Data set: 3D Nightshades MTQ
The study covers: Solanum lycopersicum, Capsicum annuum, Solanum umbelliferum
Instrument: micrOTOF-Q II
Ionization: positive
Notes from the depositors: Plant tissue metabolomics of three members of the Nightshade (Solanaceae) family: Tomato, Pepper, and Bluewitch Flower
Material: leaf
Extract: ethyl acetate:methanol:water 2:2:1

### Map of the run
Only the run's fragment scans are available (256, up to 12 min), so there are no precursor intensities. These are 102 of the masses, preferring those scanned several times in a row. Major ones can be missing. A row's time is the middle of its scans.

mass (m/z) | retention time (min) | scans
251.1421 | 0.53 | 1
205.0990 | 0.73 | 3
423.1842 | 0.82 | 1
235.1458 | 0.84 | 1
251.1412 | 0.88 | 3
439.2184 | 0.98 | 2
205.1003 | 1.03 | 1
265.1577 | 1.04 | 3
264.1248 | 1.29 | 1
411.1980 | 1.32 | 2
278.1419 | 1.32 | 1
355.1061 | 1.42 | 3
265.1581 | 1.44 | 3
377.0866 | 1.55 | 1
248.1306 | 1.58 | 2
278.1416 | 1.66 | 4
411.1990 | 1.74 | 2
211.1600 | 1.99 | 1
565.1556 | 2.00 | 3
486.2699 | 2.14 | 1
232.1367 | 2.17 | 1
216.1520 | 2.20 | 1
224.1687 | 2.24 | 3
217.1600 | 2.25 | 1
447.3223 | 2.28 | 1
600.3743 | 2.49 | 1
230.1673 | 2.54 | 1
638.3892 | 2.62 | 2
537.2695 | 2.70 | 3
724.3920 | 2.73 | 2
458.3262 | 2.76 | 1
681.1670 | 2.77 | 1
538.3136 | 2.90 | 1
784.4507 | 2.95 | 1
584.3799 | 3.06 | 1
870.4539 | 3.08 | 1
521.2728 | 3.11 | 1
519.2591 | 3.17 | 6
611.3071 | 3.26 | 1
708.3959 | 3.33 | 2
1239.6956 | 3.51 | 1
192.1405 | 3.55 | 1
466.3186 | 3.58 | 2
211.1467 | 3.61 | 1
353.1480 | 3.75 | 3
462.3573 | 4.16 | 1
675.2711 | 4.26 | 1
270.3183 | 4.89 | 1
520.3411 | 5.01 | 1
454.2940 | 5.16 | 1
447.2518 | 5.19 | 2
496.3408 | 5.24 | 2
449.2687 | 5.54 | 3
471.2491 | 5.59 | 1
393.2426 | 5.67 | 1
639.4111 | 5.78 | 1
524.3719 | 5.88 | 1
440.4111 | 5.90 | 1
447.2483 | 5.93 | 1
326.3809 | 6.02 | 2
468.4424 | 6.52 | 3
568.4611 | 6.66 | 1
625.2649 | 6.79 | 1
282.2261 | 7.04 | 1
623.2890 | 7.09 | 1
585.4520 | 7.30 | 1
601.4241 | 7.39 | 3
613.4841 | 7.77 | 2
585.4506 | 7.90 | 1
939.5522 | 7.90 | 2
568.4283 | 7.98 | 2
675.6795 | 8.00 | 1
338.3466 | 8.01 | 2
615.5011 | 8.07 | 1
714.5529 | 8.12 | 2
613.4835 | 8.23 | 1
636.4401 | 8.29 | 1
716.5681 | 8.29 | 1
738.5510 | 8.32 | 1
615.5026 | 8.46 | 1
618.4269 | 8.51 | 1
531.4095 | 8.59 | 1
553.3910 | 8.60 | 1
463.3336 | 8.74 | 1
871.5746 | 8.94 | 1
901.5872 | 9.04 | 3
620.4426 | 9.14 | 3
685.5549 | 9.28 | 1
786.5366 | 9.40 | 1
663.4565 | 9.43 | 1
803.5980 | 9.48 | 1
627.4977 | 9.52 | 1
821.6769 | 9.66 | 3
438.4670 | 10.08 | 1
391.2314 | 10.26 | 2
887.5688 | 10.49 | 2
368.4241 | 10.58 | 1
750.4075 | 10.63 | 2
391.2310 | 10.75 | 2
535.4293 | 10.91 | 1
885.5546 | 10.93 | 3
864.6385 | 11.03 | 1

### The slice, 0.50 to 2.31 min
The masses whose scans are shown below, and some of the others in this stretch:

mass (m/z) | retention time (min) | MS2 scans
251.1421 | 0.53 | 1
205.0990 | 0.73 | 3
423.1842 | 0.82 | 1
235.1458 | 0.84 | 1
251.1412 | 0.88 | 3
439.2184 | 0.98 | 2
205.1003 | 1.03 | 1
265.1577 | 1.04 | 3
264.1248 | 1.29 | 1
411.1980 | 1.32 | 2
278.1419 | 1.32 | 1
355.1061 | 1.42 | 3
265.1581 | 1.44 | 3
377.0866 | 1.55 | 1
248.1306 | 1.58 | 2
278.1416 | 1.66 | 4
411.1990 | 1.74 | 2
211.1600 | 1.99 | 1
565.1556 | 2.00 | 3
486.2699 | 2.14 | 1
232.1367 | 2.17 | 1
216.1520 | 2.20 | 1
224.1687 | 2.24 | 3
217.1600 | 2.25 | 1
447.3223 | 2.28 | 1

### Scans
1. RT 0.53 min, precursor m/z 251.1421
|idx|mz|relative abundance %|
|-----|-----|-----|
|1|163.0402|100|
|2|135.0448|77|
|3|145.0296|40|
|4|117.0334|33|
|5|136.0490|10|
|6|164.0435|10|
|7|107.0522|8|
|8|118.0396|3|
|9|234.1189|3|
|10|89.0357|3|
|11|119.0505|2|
Ion C13H19N2O3+, likely [M+H]+ of C13H18N2O3; structure open. (p = 0.75).
Possible structures for C13H18N2O3 [M+H]+ (probability):
0.36 Caffeoyl putrescin, NCCCCNC(=O)C=Cc1ccc(O)c(O)c1
0.64 other
Annotated peaks:
117.0334 C8H5O+
135.0448 C8H7O2+
163.0402 C9H7O3+

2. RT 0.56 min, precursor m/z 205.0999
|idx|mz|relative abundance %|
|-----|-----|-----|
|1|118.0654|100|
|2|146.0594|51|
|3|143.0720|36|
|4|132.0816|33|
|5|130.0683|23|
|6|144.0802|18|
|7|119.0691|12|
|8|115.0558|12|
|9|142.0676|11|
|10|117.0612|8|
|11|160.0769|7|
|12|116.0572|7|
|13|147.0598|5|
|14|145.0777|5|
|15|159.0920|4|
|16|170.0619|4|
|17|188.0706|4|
Likely Tryptophan, NC(Cc1c[nH]c2ccccc12)C(=O)O (C11H12N2O2, [M+H]+). (p = 0.71). Class: Indoles and derivatives.
Possible structures for C11H12N2O2 [M+H]+ (probability):
0.71 Tryptophan, NC(Cc1c[nH]c2ccccc12)C(=O)O
0.29 other
Annotated peaks:
115.0558 C9H7+
118.0654 C8H8N+ (piece *c1c[nH]c2ccccc12)
132.0816 C9H10N+ (piece *Cc1c[nH]c2ccccc12)
144.0802 C10H10N+
146.0594 C9H8NO+
159.0920 C10H11N2+ tryptophan immonium
160.0769 C10H10NO+
170.0619 C11H8NO+
188.0706 C11H10NO2+

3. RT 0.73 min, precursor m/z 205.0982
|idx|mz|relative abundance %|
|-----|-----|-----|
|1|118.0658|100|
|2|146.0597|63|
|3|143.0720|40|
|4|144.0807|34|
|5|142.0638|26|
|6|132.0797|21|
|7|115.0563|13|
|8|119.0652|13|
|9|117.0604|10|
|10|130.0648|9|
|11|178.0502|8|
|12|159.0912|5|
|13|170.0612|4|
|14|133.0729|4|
Likely Tryptophan, NC(Cc1c[nH]c2ccccc12)C(=O)O (C11H12N2O2, [M+H]+). (p = 0.71). Class: Indoles and derivatives.
Possible structures for C11H12N2O2 [M+H]+ (probability):
0.71 Tryptophan, NC(Cc1c[nH]c2ccccc12)C(=O)O
0.29 other
Annotated peaks:
118.0658 C8H8N+ (piece *c1c[nH]c2ccccc12)
130.0648 C9H8N+ indolylmethyl (quinolinium)
132.0797 C9H10N+ (piece *Cc1c[nH]c2ccccc12)
142.0638 C10H8N+
144.0807 C10H10N+
146.0597 C9H8NO+
159.0912 C10H11N2+ tryptophan immonium
170.0612 C11H8NO+

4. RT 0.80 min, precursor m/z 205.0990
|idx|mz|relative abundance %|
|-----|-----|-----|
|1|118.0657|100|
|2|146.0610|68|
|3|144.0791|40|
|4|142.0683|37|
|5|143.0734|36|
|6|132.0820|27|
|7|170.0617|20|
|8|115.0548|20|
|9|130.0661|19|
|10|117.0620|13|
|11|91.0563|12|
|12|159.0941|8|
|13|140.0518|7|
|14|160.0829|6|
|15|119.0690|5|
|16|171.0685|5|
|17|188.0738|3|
Likely Tryptophan, NC(Cc1c[nH]c2ccccc12)C(=O)O (C11H12N2O2, [M+H]+). (p = 0.72). Class: Indoles and derivatives.
Possible structures for C11H12N2O2 [M+H]+ (probability):
0.72 Tryptophan, NC(Cc1c[nH]c2ccccc12)C(=O)O
0.28 other
Annotated peaks:
115.0548 C9H7+
118.0657 C8H8N+ (piece *c1c[nH]c2ccccc12)
130.0661 C9H8N+ indolylmethyl (quinolinium)
132.0820 C9H10N+ (piece *Cc1c[nH]c2ccccc12)
144.0791 C10H10N+
146.0610 C9H8NO+
170.0617 C11H8NO+

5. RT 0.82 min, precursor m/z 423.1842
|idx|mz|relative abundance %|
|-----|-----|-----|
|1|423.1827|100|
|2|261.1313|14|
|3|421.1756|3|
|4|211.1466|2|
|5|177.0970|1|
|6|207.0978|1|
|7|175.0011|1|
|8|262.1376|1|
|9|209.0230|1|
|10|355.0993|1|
Ion C16H32NaO11+, likely [M+Na]+ of C16H32O11; structure open. This scan alone may not settle the call. (p = 0.82).
Possible structures for C16H32O11 [M+Na]+ (probability):
0.11 OCCOCCOCCOCCOCCOC1OC(CO)C(O)C(O)C1O (in silico)
0.89 other
Annotated peaks:
261.1313 C10H22NaO6+

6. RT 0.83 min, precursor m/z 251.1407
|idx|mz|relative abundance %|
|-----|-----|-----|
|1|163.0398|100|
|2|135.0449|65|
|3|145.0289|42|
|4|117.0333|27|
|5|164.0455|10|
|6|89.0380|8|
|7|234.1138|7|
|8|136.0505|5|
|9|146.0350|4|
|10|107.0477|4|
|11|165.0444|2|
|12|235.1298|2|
Likely Caffeoyl putrescin, NCCCCNC(=O)C=Cc1ccc(O)c(O)c1 (C13H18N2O3, [M+H]+). (p = 0.88). Class: Cinnamic acids and derivatives.
Possible structures for C13H18N2O3 [M+H]+ (probability):
0.88 Caffeoyl putrescin, NCCCCNC(=O)C=Cc1ccc(O)c(O)c1
0.12 other
Annotated peaks:
89.0380 C7H5+
107.0477 C7H7O+
117.0333 C8H5O+
135.0449 C8H7O2+ (piece *C=Cc1ccc(O)c(O)c1)
163.0398 C9H7O3+ caffeoyl acylium
234.1138 C13H16NO3+

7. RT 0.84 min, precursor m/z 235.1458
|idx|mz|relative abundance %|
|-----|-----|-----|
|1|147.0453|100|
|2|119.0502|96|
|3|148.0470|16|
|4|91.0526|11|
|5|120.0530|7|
Best ion formula, uncertain: C13H19N2O2+. This scan alone may not settle the call. (p = 0.72).
Annotated peaks:
91.0526 C7H7+
119.0502 C8H7O+
147.0453 C9H7O2+

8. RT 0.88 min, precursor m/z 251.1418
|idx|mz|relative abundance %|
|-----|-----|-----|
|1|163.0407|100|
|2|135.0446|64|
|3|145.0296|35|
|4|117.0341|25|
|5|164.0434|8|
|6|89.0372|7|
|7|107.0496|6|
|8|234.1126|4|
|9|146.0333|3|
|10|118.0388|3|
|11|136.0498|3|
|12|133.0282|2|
Likely Caffeoyl putrescin, NCCCCNC(=O)C=Cc1ccc(O)c(O)c1 (C13H18N2O3, [M+H]+). (p = 0.88). Class: Cinnamic acids and derivatives.
Possible structures for C13H18N2O3 [M+H]+ (probability):
0.88 Caffeoyl putrescin, NCCCCNC(=O)C=Cc1ccc(O)c(O)c1
0.12 other
Annotated peaks:
89.0372 C7H5+
107.0496 C7H7O+
117.0341 C8H5O+
135.0446 C8H7O2+ (piece *C=Cc1ccc(O)c(O)c1)
163.0407 C9H7O3+ caffeoyl acylium

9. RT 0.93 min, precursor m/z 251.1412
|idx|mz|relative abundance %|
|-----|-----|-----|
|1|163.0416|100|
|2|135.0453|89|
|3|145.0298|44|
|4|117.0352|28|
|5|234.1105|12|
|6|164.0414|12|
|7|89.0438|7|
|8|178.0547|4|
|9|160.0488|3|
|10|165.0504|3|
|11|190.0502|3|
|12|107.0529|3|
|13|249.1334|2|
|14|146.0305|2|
Best ion formula, uncertain: C13H19N2O3+. This scan alone may not settle the call. Some main peaks are unassigned, so the spectrum may be mixed.

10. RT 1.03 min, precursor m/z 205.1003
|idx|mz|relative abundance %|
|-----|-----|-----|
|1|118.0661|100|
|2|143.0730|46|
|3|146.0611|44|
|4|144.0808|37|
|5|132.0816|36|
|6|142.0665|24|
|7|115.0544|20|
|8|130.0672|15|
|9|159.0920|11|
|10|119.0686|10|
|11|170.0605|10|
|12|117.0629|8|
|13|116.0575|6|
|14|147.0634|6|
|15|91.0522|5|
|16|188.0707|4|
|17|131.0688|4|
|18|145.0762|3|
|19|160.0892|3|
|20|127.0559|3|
Likely Tryptophan, NC(Cc1c[nH]c2ccccc12)C(=O)O (C11H12N2O2, [M+H]+). (p = 0.72). Class: Indoles and derivatives.
Possible structures for C11H12N2O2 [M+H]+ (probability):
0.72 Tryptophan, NC(Cc1c[nH]c2ccccc12)C(=O)O
0.28 other
Annotated peaks:
115.0544 C9H7+
118.0661 C8H8N+ (piece *c1c[nH]c2ccccc12)
132.0816 C9H10N+ (piece *Cc1c[nH]c2ccccc12)
142.0665 C10H8N+
144.0808 C10H10N+
146.0611 C9H8NO+
159.0920 C10H11N2+ tryptophan immonium
170.0605 C11H8NO+
188.0707 C11H10NO2+

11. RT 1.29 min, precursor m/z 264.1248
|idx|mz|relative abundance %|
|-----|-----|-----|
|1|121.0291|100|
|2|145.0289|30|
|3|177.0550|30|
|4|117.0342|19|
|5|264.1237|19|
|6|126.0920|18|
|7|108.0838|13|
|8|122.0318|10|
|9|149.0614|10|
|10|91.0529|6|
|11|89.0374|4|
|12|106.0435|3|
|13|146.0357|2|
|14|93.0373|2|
Ion C14H18NO4+, likely [M+H]+ of C14H17NO4; structure open. (p = 0.76).
Annotated peaks:
91.0529 C7H7+
117.0342 C8H5O+
121.0291 C7H5O2+
126.0920 C7H12NO+
145.0289 C9H5O2+
149.0614 C9H9O2+
177.0550 C10H9O3+
264.1237 C14H18NO4+ precursor

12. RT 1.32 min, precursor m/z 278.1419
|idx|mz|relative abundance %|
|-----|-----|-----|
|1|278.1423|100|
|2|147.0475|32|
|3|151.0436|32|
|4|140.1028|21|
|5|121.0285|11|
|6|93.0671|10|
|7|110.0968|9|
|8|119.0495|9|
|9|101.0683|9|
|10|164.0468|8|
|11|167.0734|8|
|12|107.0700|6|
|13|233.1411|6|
Ion C15H20NO4+, likely [M+H]+ of C15H19NO4; structure open. This scan alone may not settle the call. (p = 0.74).
Possible structures for C15H19NO4 [M+H]+ (probability):
0.22 Convolidine, COc1cc(C(=O)OC2CC3CCC(C2)N3)ccc1O
0.78 other
Annotated peaks:
107.0700 C4H11O3+
110.0968 C7H12N+
119.0495 C8H7O+
121.0285 C7H5O2+

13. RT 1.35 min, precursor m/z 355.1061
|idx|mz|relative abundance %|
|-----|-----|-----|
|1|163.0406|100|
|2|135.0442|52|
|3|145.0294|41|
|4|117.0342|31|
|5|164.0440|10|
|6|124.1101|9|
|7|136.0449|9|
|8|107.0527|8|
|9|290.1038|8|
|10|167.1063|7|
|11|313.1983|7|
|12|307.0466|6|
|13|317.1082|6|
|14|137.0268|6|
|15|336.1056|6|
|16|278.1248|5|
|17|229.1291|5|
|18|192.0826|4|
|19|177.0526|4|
Likely Chlorogenic Acid, O=C(C=Cc1ccc(O)c(O)c1)OC1CC(O)(C(=O)O)CC(O)C1O (C16H18O9, [M+H]+). (p = 0.74). Class: Cinnamic acids and derivatives. This scan alone may not settle the call.
Possible structures for C16H18O9 [M+H]+ (probability):
0.74 Chlorogenic Acid, O=C(C=Cc1ccc(O)c(O)c1)OC1CC(O)(C(=O)O)CC(O)C1O
0.03 Cryptochlorogenic acid, O=C(C=Cc1ccc(O)c(O)c1)OC1C(O)CC(O)(C(=O)O)CC1O
0.23 other
Annotated peaks:
117.0342 C8H5O+
135.0442 C8H7O2+ (piece *C=Cc1ccc(O)c(O)c1)
145.0294 C9H5O2+
163.0406 C9H7O3+ caffeoyl acylium
167.1063 C10H15O2+
307.0466 C14H11O8+

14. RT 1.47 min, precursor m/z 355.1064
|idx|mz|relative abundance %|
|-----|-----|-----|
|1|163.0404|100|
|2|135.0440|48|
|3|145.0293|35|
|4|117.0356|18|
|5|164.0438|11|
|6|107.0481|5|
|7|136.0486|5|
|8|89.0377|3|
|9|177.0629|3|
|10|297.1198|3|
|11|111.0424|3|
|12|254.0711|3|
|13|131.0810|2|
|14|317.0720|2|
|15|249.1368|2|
Likely Chlorogenic Acid, O=C(C=Cc1ccc(O)c(O)c1)OC1CC(O)(C(=O)O)CC(O)C1O (C16H18O9, [M+H]+). (p = 0.84). Class: Cinnamic acids and derivatives.
Possible structures for C16H18O9 [M+H]+ (probability):
0.84 Chlorogenic Acid, O=C(C=Cc1ccc(O)c(O)c1)OC1CC(O)(C(=O)O)CC(O)C1O
0.04 Cryptochlorogenic acid, O=C(C=Cc1ccc(O)c(O)c1)OC1C(O)CC(O)(C(=O)O)CC1O
0.12 other
Annotated peaks:
107.0481 C7H7O+
135.0440 C8H7O2+ (piece *C=Cc1ccc(O)c(O)c1)
145.0293 C9H5O2+
163.0404 C9H7O3+ caffeoyl acylium

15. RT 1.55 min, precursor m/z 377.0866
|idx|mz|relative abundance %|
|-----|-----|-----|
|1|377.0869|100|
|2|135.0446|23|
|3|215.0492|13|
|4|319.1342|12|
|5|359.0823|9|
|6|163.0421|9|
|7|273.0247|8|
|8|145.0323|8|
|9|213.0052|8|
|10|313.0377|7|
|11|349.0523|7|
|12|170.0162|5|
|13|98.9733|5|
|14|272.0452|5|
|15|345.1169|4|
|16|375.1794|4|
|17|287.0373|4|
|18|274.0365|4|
Best ion formula, uncertain: C16H18NaO9+. This scan alone may not settle the call.

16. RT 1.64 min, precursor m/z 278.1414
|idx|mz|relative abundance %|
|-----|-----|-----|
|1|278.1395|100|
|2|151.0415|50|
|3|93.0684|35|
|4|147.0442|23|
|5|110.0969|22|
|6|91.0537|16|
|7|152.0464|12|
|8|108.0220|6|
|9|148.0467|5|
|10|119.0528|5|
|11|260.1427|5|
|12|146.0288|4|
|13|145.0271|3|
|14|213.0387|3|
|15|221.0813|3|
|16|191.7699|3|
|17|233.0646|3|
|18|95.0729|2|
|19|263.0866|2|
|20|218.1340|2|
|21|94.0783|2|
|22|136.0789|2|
Tentatively Convolidine, COc1cc(C(=O)OC2CC3CCC(C2)N3)ccc1O (C15H19NO4, [M+H]+). (p = 0.56). Class: Benzene and substituted derivatives.
Possible structures for C15H19NO4 [M+H]+ (probability):
0.56 Convolidine, COc1cc(C(=O)OC2CC3CCC(C2)N3)ccc1O
0.44 other
Annotated peaks:
91.0537 C7H7+
93.0684 C7H9+
110.0969 C7H12N+
145.0271 C9H5O2+
147.0442 C9H7O2+
221.0813 C12H13O4+
278.1395 C15H20NO4+ precursor

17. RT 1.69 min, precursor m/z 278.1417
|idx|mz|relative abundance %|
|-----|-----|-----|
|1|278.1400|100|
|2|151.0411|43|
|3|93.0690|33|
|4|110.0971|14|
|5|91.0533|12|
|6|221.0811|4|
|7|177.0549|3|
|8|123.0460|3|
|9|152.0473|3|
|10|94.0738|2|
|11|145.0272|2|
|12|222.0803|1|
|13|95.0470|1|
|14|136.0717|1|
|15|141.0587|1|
Tentatively Convolidine, COc1cc(C(=O)OC2CC3CCC(C2)N3)ccc1O (C15H19NO4, [M+H]+). (p = 0.58). Class: Benzene and substituted derivatives.
Possible structures for C15H19NO4 [M+H]+ (probability):
0.58 Convolidine, COc1cc(C(=O)OC2CC3CCC(C2)N3)ccc1O
0.42 other
Annotated peaks:
91.0533 C7H7+
93.0690 C7H9+
110.0971 C7H12N+
123.0460 C7H7O2+
145.0272 C9H5O2+
177.0549 C10H9O3+
221.0811 C12H13O4+
278.1400 C15H20NO4+ precursor

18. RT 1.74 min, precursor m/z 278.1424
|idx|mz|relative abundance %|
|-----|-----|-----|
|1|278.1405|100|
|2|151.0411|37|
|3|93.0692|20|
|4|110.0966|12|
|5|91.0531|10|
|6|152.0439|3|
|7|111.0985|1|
Tentatively Convolidine, COc1cc(C(=O)OC2CC3CCC(C2)N3)ccc1O (C15H19NO4, [M+H]+). (p = 0.59). Class: Benzene and substituted derivatives.
Possible structures for C15H19NO4 [M+H]+ (probability):
0.59 Convolidine, COc1cc(C(=O)OC2CC3CCC(C2)N3)ccc1O
0.41 other
Annotated peaks:
91.0531 C7H7+
93.0692 C7H9+
110.0966 C7H12N+
278.1405 C15H20NO4+ precursor

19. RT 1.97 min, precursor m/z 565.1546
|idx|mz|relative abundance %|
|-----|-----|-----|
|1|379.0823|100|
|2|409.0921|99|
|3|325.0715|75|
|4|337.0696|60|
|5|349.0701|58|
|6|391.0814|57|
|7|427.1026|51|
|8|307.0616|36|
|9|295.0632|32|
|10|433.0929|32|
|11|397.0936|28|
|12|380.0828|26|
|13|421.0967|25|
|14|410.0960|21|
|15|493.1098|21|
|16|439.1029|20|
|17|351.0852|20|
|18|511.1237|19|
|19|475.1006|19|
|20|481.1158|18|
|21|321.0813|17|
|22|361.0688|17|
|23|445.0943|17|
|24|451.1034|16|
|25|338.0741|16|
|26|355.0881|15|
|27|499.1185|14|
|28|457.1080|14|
The ion is C26H29O14+. (p = 1.00). Class: Flavonoids.
Annotated peaks:
307.0616 C18H11O5+
321.0813 C12H17O10+
325.0715 C18H13O6+
337.0696 C19H13O6+
351.0852 C20H15O6+
355.0881 C12H19O12+
427.1026 C22H19O9+
439.1029 C23H19O9+
457.1080 C23H21O10+
475.1006 C26H19O9+
481.1158 C25H21O10+
493.1098 C26H21O10+
499.1185 C25H23O11+
511.1237 C26H23O11+

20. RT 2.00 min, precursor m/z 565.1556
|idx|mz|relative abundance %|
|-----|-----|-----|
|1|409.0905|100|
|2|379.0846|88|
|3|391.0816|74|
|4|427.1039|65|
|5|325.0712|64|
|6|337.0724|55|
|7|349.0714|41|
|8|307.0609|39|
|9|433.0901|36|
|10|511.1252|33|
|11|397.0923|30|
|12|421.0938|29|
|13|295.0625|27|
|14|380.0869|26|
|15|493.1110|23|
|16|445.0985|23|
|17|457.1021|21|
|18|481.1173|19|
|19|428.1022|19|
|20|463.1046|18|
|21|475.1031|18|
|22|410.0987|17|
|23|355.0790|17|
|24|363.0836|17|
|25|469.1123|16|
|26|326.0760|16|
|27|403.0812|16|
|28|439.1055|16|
The ion is C26H29O14+. (p = 1.00). Class: Flavonoids.
Annotated peaks:
295.0625 C17H11O5+
307.0609 C18H11O5+
325.0712 C18H13O6+
337.0724 C19H13O6+
355.0790 C19H15O7+
379.0846 C14H19O12+
397.0923 C21H17O8+
403.0812 C23H15O7+
433.0901 C24H17O8+
445.0985 C18H21O13+
457.1021 C19H21O13+
469.1123 C24H21O10+
481.1173 C25H21O10+
493.1110 C26H21O10+
511.1252 C26H23O11+

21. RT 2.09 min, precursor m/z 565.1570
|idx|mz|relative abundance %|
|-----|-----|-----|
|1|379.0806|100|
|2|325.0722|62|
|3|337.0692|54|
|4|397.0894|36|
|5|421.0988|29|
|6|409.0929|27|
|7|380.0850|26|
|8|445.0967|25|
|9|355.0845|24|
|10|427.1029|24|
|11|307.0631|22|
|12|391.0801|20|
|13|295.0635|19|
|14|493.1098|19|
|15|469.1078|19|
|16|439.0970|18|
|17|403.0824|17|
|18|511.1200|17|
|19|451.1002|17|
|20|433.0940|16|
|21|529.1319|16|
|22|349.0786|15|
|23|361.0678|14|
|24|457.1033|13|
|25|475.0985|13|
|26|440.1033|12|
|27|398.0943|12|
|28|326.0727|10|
The ion is C26H29O14+. (p = 1.00). Class: Flavonoids.
Annotated peaks:
325.0722 C18H13O6+
337.0692 C19H13O6+
349.0786 C13H17O11+
397.0894 C21H17O8+
403.0824 C23H15O7+
421.0988 C16H21O13+
427.1029 C22H19O9+
451.1002 C24H19O9+
457.1033 C19H21O13+
469.1078 C24H21O10+
475.0985 C26H19O9+
493.1098 C26H21O10+
511.1200 C26H23O11+
529.1319 C26H25O12+

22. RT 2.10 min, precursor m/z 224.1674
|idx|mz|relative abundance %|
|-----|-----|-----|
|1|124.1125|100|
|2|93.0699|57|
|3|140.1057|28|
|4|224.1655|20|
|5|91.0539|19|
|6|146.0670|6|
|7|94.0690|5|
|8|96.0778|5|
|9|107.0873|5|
Tentatively Tropigline, CC=C(C)C(=O)OC1CC2CCC(C1)N2C (C13H21NO2, [M+H]+). (p = 0.51). Class: Tropane alkaloids.
Possible structures for C13H21NO2 [M+H]+ (probability):
0.51 Tropigline, CC=C(C)C(=O)OC1CC2CCC(C1)N2C
0.04 CC=C(C)C(=O)OC12CCCC(CC1)N2C
0.45 other
Annotated peaks:
91.0539 C7H7+
93.0699 C7H9+
107.0873 C8H11+
124.1125 C8H14N+
140.1057 C8H14NO+
224.1655 C13H22NO2+ precursor

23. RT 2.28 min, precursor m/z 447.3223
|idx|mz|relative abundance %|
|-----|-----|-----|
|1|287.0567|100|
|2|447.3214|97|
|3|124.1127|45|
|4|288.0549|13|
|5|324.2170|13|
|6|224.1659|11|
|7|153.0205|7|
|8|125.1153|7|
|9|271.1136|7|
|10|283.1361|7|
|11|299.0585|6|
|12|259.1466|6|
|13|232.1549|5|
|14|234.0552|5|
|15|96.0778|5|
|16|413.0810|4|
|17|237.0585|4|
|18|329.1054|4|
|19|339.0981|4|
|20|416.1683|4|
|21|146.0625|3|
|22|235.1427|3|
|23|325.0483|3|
Best ion formula, uncertain: C26H43N2O4+. Another ion of the same compound would help confirm this.

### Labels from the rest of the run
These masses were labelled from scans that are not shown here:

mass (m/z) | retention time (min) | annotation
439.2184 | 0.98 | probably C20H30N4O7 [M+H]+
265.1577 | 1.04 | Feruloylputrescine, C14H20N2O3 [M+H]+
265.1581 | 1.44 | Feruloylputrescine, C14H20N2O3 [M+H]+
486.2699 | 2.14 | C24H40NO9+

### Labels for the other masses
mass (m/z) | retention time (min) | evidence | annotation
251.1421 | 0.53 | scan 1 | probably C13H18N2O3 [M+H]+
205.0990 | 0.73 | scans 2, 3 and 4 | likely Tryptophan, C11H12N2O2 [M+H]+
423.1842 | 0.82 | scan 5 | probably C16H32O11 [M+Na]+
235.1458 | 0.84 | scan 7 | tentatively C13H19N2O2+
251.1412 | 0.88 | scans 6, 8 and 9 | likely Caffeoyl putrescin, C13H18N2O3 [M+H]+
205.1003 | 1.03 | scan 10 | likely Tryptophan, C11H12N2O2 [M+H]+
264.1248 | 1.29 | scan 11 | probably C14H17NO4 [M+H]+
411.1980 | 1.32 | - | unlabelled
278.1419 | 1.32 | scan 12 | probably C15H19NO4 [M+H]+
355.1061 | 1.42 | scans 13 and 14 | likely Chlorogenic Acid, C16H18O9 [M+H]+
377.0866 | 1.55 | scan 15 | tentatively C16H18NaO9+
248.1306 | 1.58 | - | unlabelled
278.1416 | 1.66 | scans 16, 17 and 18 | tentatively Convolidine, C15H19NO4 [M+H]+
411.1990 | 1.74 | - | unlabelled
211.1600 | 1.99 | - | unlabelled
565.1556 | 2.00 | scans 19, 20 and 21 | C26H29O14+
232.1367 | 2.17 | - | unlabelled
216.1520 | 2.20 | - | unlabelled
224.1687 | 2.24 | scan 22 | tentatively Tropigline, C13H21NO2 [M+H]+
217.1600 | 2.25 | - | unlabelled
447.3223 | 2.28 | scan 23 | tentatively C26H43N2O4+